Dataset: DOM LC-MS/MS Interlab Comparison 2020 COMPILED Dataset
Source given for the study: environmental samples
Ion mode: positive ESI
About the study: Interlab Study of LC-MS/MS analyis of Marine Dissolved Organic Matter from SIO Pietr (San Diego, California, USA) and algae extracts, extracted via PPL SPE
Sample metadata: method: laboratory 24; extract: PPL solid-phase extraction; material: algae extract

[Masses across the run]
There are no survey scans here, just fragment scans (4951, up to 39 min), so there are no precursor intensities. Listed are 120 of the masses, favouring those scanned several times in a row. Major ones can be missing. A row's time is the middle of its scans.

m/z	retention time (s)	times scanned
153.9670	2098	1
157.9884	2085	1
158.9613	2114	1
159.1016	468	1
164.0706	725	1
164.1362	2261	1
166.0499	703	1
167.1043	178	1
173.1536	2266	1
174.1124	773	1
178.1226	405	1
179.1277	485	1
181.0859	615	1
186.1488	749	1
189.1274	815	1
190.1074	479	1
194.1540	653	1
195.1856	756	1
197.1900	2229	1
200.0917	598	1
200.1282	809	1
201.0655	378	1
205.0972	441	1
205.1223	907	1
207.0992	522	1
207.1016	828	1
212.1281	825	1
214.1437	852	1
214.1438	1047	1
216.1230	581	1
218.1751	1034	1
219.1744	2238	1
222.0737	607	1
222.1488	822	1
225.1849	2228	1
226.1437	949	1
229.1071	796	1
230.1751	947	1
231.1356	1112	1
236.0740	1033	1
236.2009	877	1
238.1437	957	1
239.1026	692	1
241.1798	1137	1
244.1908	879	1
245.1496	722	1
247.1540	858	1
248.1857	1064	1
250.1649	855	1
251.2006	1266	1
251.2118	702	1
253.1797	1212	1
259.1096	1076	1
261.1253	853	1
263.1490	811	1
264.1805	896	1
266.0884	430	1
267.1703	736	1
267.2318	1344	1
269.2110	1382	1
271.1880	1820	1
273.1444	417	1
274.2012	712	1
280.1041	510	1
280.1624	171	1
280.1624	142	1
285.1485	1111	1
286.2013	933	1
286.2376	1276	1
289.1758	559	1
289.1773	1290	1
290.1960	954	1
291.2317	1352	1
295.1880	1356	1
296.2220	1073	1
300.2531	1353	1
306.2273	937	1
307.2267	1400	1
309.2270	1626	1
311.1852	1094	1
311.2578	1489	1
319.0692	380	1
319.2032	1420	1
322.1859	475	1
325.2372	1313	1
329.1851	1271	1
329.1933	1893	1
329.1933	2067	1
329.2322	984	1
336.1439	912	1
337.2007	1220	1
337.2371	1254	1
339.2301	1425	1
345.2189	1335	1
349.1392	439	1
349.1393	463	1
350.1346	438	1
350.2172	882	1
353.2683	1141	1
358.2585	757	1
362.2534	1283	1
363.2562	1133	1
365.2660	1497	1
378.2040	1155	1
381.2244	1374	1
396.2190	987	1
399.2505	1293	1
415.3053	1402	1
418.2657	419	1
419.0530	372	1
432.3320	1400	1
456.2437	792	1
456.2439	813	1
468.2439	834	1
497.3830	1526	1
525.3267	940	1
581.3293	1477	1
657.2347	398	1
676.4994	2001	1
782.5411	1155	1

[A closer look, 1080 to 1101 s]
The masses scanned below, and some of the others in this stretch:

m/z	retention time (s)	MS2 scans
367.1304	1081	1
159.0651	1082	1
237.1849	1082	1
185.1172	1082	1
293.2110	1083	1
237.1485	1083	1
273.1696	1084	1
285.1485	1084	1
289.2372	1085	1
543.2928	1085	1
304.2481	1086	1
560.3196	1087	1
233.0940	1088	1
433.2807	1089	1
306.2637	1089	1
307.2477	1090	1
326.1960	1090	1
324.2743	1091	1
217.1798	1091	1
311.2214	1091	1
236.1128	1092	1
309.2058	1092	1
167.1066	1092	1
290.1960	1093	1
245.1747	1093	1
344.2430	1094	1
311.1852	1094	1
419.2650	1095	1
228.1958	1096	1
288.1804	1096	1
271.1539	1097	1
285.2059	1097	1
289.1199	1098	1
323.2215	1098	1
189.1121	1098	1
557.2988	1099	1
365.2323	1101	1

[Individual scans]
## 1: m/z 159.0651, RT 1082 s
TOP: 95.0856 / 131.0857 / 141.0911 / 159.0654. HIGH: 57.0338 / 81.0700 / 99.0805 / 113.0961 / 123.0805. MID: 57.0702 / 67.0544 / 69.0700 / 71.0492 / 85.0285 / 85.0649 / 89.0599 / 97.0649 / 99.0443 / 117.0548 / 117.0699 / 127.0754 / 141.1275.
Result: Likely formula C7H10O4 ([M+H]+, ion C7H11O4+).

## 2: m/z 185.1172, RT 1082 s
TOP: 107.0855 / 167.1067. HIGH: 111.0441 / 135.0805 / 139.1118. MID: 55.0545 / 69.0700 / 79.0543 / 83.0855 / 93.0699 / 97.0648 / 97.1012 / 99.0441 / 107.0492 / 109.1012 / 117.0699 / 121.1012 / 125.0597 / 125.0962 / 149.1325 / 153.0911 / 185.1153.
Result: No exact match. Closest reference: 2-((1S)-1-Hydroxypentyl)-4-methoxy-2,3-dihydropyran-6-one, CCCCC(O)C1CC(OC)=CC(=O)O1 ([M+H]+ 215.1278), shifted by -30.0106 (-CH2O). Formula C10H16O3, [M+H]+. Treat the relationship as a lead only.
Fragment ions: 55.0545 C4H7+ | 69.0700 C5H9+ | 79.0543 C6H7+ | 93.0699 C7H9+ | 97.0648 C6H9O+ | 97.1012 C7H13+ | 107.0492 C7H7O+ | 107.0855 C8H11+ | 109.1012 C8H13+ | 111.0441 C6H7O2+ | 117.0699 C9H9+ | 125.0962 C8H13O+ | 135.0805 C9H11O+ | 139.1118 C9H15O+ | 153.0911 C9H13O2+ | 167.1067 C10H15O2+ | 185.1153 C10H17O3+ precursor

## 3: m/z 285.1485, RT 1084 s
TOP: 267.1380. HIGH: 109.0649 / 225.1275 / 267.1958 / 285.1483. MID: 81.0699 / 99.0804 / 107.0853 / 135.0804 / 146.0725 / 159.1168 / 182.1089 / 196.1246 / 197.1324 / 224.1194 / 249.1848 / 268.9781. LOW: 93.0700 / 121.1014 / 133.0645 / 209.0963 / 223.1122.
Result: Composition C18H21O3+; not identified further. Estimated probability 0.98.
Fragment ions: 81.0699 C6H9+ | 93.0700 C7H9+ | 99.0804 C6H11O+ | 107.0853 C8H11+ | 109.0649 C7H9O+ | 133.0645 C9H9O+ | 135.0804 C9H11O+ | 159.1168 C12H15+ | 197.1324 C15H17+ | 209.0963 C15H13O+ | 223.1122 C16H15O+ | 224.1194 C16H16O+• | 225.1275 C16H17O+ | 267.1380 C18H19O2+ | 285.1483 C18H21O3+ precursor

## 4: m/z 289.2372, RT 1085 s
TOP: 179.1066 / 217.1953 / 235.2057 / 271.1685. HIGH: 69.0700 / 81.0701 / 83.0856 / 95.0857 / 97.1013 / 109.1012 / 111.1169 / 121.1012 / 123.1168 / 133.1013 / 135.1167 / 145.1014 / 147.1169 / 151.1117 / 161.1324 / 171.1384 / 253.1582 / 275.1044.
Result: Likely formula C16H32O4 ([M+H]+, ion C16H33O4+). Estimated probability 0.99.
Fragment ions: 69.0700 C5H9+ | 81.0701 C6H9+ | 83.0856 C6H11+ | 95.0857 C7H11+ | 97.1013 C7H13+ | 109.1012 C8H13+ | 111.1169 C8H15+ | 123.1168 C9H15+ | 133.1013 C10H13+ | 135.1167 C10H15+ | 145.1014 C11H13+ | 147.1169 C11H15+ | 151.1117 C10H15O+ | 171.1384 C10H19O2+ | 217.1953 C16H25+ | 235.2057 C16H27O+

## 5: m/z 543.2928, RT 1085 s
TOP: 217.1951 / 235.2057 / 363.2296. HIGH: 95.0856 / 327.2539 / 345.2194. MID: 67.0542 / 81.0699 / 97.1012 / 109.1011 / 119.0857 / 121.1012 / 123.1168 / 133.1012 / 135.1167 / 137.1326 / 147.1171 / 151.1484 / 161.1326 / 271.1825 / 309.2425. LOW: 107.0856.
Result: Mass differences fit C6H12O6 to 363.2296. Candidate ion formulas, none certain: C24H48O11P+ 0.87. The first would be C24H47O11P as [M+H]+. If C24H48O11P+: fragments: 363.2296 C18H36O5P+, 345.2194 C18H34O4P+, 327.2539 C19H35O4+, 309.2425 C19H33O3+, 235.2057 C16H27O+, 217.1951 C16H25+, 161.1326 C12H17+, 151.1484 C11H19+, 147.1171 C11H15+, 137.1326 C10H17+, 135.1167 C10H15+, 133.1012 C10H13+, 123.1168 C9H15+, 119.0857 C9H11+, 109.1011 C8H13+, 107.0856 C8H11+, 97.1012 C7H13+, 95.0856 C7H11+, 81.0699 C6H9+, 67.0542 C5H7+.

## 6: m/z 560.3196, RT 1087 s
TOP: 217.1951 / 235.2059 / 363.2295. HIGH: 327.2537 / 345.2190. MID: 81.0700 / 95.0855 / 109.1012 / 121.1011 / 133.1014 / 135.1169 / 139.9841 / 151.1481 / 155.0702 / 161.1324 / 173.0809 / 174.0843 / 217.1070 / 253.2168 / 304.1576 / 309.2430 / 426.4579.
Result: Fragments with one fitting formula: 173.0809 C8H13O4+, 161.1324 C12H17+, 155.0702 C8H11O3+, 151.1481 C11H19+, 135.1169 C10H15+, 133.1014 C10H13+, 109.1012 C8H13+, 95.0855 C7H11+, 81.0700 C6H9+.

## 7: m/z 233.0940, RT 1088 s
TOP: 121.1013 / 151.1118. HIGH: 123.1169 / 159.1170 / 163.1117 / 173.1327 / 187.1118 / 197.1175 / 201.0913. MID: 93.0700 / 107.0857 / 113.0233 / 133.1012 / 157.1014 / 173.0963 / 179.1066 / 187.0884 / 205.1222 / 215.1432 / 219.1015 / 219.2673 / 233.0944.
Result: Tentative composition C12H18KO2+. This ion alone may not settle the call. Estimated probability 0.87.
Fragment ions: 93.0700 C7H9+ | 107.0857 C8H11+ | 123.1169 C9H15+ | 133.1012 C10H13+ | 151.1118 C10H15O+ | 157.1014 C12H13+ | 159.1170 C12H15+ | 163.1117 C11H15O+ | 179.1066 C11H15O2+ | 187.0884 C11H16K+ | 233.0944 C12H18KO2+ precursor

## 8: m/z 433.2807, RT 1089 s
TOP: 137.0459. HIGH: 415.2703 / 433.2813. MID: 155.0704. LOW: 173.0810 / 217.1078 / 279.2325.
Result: Tentative composition C23H37N4O4+. Estimated probability 0.61.
Fragment ions: 137.0459 C5H5N4O+ | 155.0704 C8H11O3+ | 415.2703 C23H35N4O3+ | 433.2813 C23H37N4O4+ precursor

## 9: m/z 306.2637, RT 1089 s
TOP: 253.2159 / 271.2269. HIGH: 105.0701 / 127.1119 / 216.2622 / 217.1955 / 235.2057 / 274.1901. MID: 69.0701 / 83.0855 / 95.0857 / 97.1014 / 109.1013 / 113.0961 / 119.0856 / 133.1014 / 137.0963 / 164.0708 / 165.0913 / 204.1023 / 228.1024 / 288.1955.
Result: Composition C16H36NO4+; not identified further. This ion alone may not settle the call. Estimated probability 0.90.
Fragment ions: 69.0701 C5H9+ | 83.0855 C6H11+ | 95.0857 C7H11+ | 97.1014 C7H13+ | 105.0701 C8H9+ | 109.1013 C8H13+ | 113.0961 C7H13O+ | 119.0856 C9H11+ | 127.1119 C8H15O+ | 133.1014 C10H13+ | 137.0963 C9H13O+ | 217.1955 C16H25+ | 235.2057 C16H27O+ | 253.2159 C16H29O2+ | 271.2269 C16H31O3+

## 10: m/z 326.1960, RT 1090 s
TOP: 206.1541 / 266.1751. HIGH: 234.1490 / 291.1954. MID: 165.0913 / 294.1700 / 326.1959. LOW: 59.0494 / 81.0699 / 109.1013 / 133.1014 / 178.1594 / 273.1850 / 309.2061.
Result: Likely formula C17H27NO5 ([M+H]+, ion C17H28NO5+). Estimated probability 0.90. Likely class: Carboxylic acids and derivatives.
Fragment ions: 165.0913 C10H13O2+ | 206.1541 C13H20NO+ | 234.1490 C14H20NO2+ | 266.1751 C15H24NO3+ | 294.1700 C16H24NO4+ | 326.1959 C17H28NO5+ precursor

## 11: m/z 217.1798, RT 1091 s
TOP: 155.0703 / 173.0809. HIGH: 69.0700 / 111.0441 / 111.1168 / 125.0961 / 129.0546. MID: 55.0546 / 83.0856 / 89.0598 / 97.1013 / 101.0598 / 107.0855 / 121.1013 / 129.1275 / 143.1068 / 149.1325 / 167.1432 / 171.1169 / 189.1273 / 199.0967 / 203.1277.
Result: Likely formula C12H24O3 ([M+H]+, ion C12H25O3+).

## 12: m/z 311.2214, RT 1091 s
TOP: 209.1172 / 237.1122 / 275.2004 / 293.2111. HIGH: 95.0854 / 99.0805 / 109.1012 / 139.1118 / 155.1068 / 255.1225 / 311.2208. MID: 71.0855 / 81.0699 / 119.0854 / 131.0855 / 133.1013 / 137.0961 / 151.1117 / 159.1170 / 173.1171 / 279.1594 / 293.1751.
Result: Composition C18H31O4+; not identified further. This scan alone may not settle the call. Estimated probability 0.97.
Fragment ions: 71.0855 C5H11+ | 81.0699 C6H9+ | 95.0854 C7H11+ | 99.0805 C6H11O+ | 109.1012 C8H13+ | 119.0854 C9H11+ | 131.0855 C10H11+ | 133.1013 C10H13+ | 137.0961 C9H13O+ | 139.1118 C9H15O+ | 151.1117 C10H15O+ | 155.1068 C9H15O2+ | 159.1170 C12H15+ | 173.1171 C9H17O3+ | 209.1172 C12H17O3+ | 275.2004 C18H27O2+ | 293.2111 C18H29O3+ | 311.2208 C18H31O4+ precursor

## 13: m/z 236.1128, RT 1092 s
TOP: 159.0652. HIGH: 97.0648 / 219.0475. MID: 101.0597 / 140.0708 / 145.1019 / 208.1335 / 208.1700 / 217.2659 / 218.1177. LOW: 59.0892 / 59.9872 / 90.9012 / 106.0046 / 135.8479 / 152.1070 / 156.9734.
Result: Tentative composition C9H18NO6+. Estimated probability 0.79.
Fragment ions: 97.0648 C6H9O+ | 101.0597 C5H9O2+ | 159.0652 C7H11O4+
Possible structures for C9H14O6 [M+NH4]+ (probability): triacetin, CC(=O)OCC(COC(C)=O)OC(C)=O, p=0.34 | not listed, p=0.66

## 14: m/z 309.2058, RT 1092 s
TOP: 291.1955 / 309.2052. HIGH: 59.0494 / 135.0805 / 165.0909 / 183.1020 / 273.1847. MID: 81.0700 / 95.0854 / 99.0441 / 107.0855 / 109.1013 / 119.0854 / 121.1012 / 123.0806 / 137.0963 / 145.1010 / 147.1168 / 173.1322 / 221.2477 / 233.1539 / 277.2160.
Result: Composition C18H29O4+; not identified further. Estimated probability 0.99.
Fragment ions: 59.0494 C3H7O+ | 81.0700 C6H9+ | 95.0854 C7H11+ | 99.0441 C5H7O2+ | 107.0855 C8H11+ | 109.1013 C8H13+ | 119.0854 C9H11+ | 123.0806 C8H11O+ | 135.0805 C9H11O+ | 137.0963 C9H13O+ | 145.1010 C11H13+ | 147.1168 C11H15+ | 165.0909 C10H13O2+ | 173.1322 C13H17+ | 183.1020 C10H15O3+ | 233.1539 C15H21O2+ | 273.1847 C18H25O2+ | 291.1955 C18H27O3+ | 309.2052 C18H29O4+ precursor

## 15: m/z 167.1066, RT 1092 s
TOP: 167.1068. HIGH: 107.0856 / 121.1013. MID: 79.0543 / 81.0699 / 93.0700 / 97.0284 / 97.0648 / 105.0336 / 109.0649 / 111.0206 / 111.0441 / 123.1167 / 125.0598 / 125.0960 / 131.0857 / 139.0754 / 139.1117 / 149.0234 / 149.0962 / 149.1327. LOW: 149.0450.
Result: Composition C10H15O2+; not identified further. This scan alone may not settle the call. Estimated probability 0.98.
Fragment ions: 79.0543 C6H7+ | 81.0699 C6H9+ | 93.0700 C7H9+ | 97.0284 C5H5O2+ | 97.0648 C6H9O+ | 105.0336 C7H5O+ | 107.0856 C8H11+ | 109.0649 C7H9O+ | 111.0441 C6H7O2+ | 123.1167 C9H15+ | 125.0598 C7H9O2+ | 125.0960 C8H13O+ | 131.0857 C10H11+ | 139.0754 C8H11O2+ | 139.1117 C9H15O+ | 149.0962 C10H13O+ | 167.1068 C10H15O2+ precursor

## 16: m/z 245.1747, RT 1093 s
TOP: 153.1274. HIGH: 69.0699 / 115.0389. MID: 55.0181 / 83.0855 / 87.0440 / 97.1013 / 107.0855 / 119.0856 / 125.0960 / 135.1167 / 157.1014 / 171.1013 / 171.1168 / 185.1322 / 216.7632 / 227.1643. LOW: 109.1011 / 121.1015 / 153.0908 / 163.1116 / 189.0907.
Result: Tentatively the lipid MG 10:1 (C13H24O4, [M+H]+). Estimated probability 0.51.
Fragment ions: 55.0181 C3H3O+ | 69.0699 C5H9+ | 83.0855 C6H11+ | 87.0440 C4H7O2+ | 97.1013 C7H13+ | 107.0855 C8H11+ | 109.1011 C8H13+ | 115.0389 C5H7O3+ | 119.0856 C9H11+ | 125.0960 C8H13O+ | 135.1167 C10H15+ | 153.1274 C10H17O+ | 157.1014 C12H13+ | 163.1116 C11H15O+ | 171.1013 C9H15O3+ | 227.1643 C13H23O3+

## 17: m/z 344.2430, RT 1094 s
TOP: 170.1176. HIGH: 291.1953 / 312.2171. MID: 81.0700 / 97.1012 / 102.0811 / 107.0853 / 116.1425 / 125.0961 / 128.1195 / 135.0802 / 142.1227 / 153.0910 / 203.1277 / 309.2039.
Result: Composition C18H34NO5+; not identified further. Estimated probability 0.99.
Fragment ions: 81.0700 C6H9+ | 97.1012 C7H13+ | 107.0853 C8H11+ | 116.1425 C7H18N+ | 125.0961 C8H13O+ | 135.0802 C9H11O+ | 142.1227 C8H16NO+ | 153.0910 C9H13O2+ | 170.1176 C9H16NO2+ | 203.1277 C10H19O4+ | 291.1953 C18H27O3+ | 312.2171 C17H30NO4+

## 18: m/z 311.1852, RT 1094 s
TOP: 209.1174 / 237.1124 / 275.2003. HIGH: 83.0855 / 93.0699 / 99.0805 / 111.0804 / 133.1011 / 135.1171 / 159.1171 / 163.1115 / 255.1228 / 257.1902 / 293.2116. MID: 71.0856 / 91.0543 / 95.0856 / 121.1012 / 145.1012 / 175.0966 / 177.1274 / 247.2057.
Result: Likely formula C17H26O5 ([M+H]+, ion C17H27O5+). This scan alone may not settle the call. Estimated probability 0.78.
Fragment ions: 71.0856 C5H11+ | 83.0855 C6H11+ | 91.0543 C7H7+ | 93.0699 C7H9+ | 95.0856 C7H11+ | 99.0805 C6H11O+ | 111.0804 C7H11O+ | 133.1011 C10H13+ | 135.1171 C10H15+ | 145.1012 C11H13+ | 159.1171 C12H15+ | 163.1115 C11H15O+ | 175.0966 C8H15O4+ | 177.1274 C12H17O+ | 209.1174 C12H17O3+ | 237.1124 C13H17O4+ | 255.1228 C13H19O5+

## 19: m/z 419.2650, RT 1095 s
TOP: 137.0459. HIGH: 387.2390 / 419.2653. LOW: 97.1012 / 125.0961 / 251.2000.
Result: Likely formula C22H34N4O4 ([M+H]+, ion C22H35N4O4+). Estimated probability 0.87.
Fragment ions: 137.0459 C5H5N4O+ | 387.2390 C21H31N4O3+ | 419.2653 C22H35N4O4+ precursor

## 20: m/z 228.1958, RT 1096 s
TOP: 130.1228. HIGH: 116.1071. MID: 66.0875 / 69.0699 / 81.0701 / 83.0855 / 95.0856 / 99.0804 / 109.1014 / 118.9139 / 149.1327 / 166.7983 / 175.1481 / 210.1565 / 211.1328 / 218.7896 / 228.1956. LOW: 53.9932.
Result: Composition C13H26NO2+; not identified further. Estimated probability 1.00.
Fragment ions: 69.0699 C5H9+ | 81.0701 C6H9+ | 83.0855 C6H11+ | 95.0856 C7H11+ | 99.0804 C6H11O+ | 109.1014 C8H13+ | 116.1071 C6H14NO+ | 130.1228 C7H16NO+ | 149.1327 C11H17+ | 175.1481 C13H19+ | 228.1956 C13H26NO2+ precursor

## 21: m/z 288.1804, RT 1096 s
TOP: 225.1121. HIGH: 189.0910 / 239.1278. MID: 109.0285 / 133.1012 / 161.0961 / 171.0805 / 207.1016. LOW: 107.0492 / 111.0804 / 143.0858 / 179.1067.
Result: Composition C14H26NO5+; not identified further. Estimated probability 1.00.
Fragment ions: 107.0492 C7H7O+ | 109.0285 C6H5O2+ | 133.1012 C10H13+ | 161.0961 C11H13O+ | 171.0805 C12H11O+ | 179.1067 C11H15O2+ | 189.0910 C12H13O2+ | 207.1016 C12H15O3+ | 225.1121 C12H17O4+ | 239.1278 C13H19O4+

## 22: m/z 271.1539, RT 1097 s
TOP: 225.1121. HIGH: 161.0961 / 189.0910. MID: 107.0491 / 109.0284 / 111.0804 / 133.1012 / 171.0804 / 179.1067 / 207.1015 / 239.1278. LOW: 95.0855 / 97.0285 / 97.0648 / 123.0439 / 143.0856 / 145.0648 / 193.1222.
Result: Composition C14H23O5+; not identified further. Estimated probability 0.99.
Fragment ions: 107.0491 C7H7O+ | 109.0284 C6H5O2+ | 111.0804 C7H11O+ | 133.1012 C10H13+ | 161.0961 C11H13O+ | 171.0804 C12H11O+ | 179.1067 C11H15O2+ | 189.0910 C12H13O2+ | 207.1015 C12H15O3+ | 225.1121 C12H17O4+ | 239.1278 C13H19O4+

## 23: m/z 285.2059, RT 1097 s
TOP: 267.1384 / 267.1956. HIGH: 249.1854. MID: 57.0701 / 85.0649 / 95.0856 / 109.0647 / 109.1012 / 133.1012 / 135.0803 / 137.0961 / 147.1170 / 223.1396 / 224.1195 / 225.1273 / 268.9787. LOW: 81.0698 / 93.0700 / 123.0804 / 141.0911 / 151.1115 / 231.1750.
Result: Likely formula C16H28O4 ([M+H]+, ion C16H29O4+). Estimated probability 0.95.
Fragment ions: 57.0701 C4H9+ | 81.0698 C6H9+ | 85.0649 C5H9O+ | 93.0700 C7H9+ | 95.0856 C7H11+ | 109.0647 C7H9O+ | 109.1012 C8H13+ | 123.0804 C8H11O+ | 133.1012 C10H13+ | 135.0803 C9H11O+ | 137.0961 C9H13O+ | 141.0911 C8H13O2+ | 147.1170 C11H15+ | 151.1115 C10H15O+ | 231.1750 C16H23O+ | 249.1854 C16H25O2+ | 267.1956 C16H27O3+

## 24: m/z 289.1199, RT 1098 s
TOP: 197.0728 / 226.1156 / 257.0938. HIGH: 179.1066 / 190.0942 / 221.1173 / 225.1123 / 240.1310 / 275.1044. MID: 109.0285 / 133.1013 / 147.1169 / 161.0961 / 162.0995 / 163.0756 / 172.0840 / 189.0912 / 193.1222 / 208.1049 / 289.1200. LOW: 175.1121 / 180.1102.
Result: Tentatively COC(=O)C(CCCCCl)(C(=O)OC)C1=CCCC1 or a related isomer (C14H21ClO4, [M+H]+). Estimated probability 0.50.
Fragment ions: 109.0285 C6H5O2+ | 133.1013 C10H13+ | 147.1169 C11H15+ | 161.0961 C11H13O+ | 175.1121 C12H15O+ | 179.1066 C11H15O2+ | 189.0912 C12H13O2+ | 193.1222 C12H17O2+ | 197.0728 C11H14ClO+ | 221.1173 C13H17O3+ | 225.1123 C12H17O4+ | 257.0938 C13H18ClO3+ | 275.1044 C13H20ClO4+ | 289.1200 C14H22ClO4+ precursor
Possible structures for C14H21ClO4 [M+H]+ (probability): COC(=O)C(CCCCCl)(C(=O)OC)C1=CCCC1, p=0.10 | not listed, p=0.90

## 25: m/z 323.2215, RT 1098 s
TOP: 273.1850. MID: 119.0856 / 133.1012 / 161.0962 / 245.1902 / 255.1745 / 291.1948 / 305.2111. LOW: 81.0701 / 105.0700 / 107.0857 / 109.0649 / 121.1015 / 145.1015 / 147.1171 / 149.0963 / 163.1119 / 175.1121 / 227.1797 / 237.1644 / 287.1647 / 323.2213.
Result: Composition C19H31O4+; not identified further. Estimated probability 1.00.
Fragment ions: 81.0701 C6H9+ | 107.0857 C8H11+ | 119.0856 C9H11+ | 133.1012 C10H13+ | 149.0963 C10H13O+ | 161.0962 C11H13O+ | 163.1119 C11H15O+ | 175.1121 C12H15O+ | 245.1902 C17H25O+ | 255.1745 C18H23O+ | 273.1850 C18H25O2+ | 291.1948 C18H27O3+ | 305.2111 C19H29O3+ | 323.2213 C19H31O4+ precursor

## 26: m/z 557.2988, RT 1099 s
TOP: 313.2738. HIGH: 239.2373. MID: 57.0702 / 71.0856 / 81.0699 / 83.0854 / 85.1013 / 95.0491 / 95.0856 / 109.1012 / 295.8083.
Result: Likely formula C25H48O11S ([M+H]+, ion C25H49O11S+). Estimated probability 0.93. Likely class: Glycerolipids.
Fragment ions: 57.0702 C4H9+ | 71.0856 C5H11+ | 81.0699 C6H9+ | 83.0854 C6H11+ | 85.1013 C6H13+ | 95.0491 C6H7O+ | 95.0856 C7H11+ | 109.1012 C8H13+ | 239.2373 C16H31O+ | 313.2738 C19H37O3+

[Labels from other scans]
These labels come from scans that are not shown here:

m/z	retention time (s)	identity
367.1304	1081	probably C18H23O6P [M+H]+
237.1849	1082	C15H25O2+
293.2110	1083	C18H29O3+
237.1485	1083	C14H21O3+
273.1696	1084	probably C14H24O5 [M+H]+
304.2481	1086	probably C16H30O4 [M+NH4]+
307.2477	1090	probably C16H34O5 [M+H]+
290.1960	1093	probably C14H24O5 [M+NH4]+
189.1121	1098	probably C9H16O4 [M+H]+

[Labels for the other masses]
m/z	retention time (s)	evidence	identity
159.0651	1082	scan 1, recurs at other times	probably C7H10O4 [M+H]+ (perhaps background, or a peak's tail)
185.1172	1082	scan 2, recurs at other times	probably C10H16O3 [M+H]+ (perhaps background, or a peak's tail)
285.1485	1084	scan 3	C18H21O3+
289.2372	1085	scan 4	probably C16H32O4 [M+H]+
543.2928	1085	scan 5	not assigned
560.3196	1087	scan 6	not assigned
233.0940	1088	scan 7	tentatively C12H18KO2+
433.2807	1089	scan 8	tentatively C23H37N4O4+
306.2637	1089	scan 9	probably C16H36NO4+
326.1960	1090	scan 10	probably C17H27NO5 [M+H]+
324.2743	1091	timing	probably [M+NH4]+ of the molecule that gives 307.2477 (C16H34O5)
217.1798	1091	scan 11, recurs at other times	probably C12H24O3 [M+H]+ (perhaps background, or a peak's tail)
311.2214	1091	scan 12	probably C18H31O4+
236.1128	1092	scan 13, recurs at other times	tentatively C9H18NO6+ (perhaps background, or a peak's tail)
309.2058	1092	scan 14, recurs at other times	C18H29O4+ (perhaps background, or a peak's tail)
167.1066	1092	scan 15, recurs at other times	probably C10H15O2+ (perhaps background, or a peak's tail)
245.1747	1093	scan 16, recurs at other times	tentatively MG 10:1, C13H24O4 [M+H]+ (perhaps background, or a peak's tail)
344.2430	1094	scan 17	C18H34NO5+
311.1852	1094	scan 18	probably C17H26O5 [M+H]+
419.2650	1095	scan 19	probably C22H34N4O4 [M+H]+
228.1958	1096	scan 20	C13H26NO2+
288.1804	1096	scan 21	C14H26NO5+
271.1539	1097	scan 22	C14H23O5+
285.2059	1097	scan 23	probably C16H28O4 [M+H]+
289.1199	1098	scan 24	tentatively COC(=O)C(CCCCCl)(C(=O)OC)C1=CCCC1 or an isomer, C14H21ClO4 [M+H]+
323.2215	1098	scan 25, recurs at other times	C19H31O4+ (perhaps background, or a peak's tail)
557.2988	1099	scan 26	probably C25H48O11S [M+H]+
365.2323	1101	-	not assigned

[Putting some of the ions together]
- At 1090 s, 2 masses probably come from one molecule, C16H34O5: 307.2477 [M+H]+ and 324.2743 [M+NH4]+.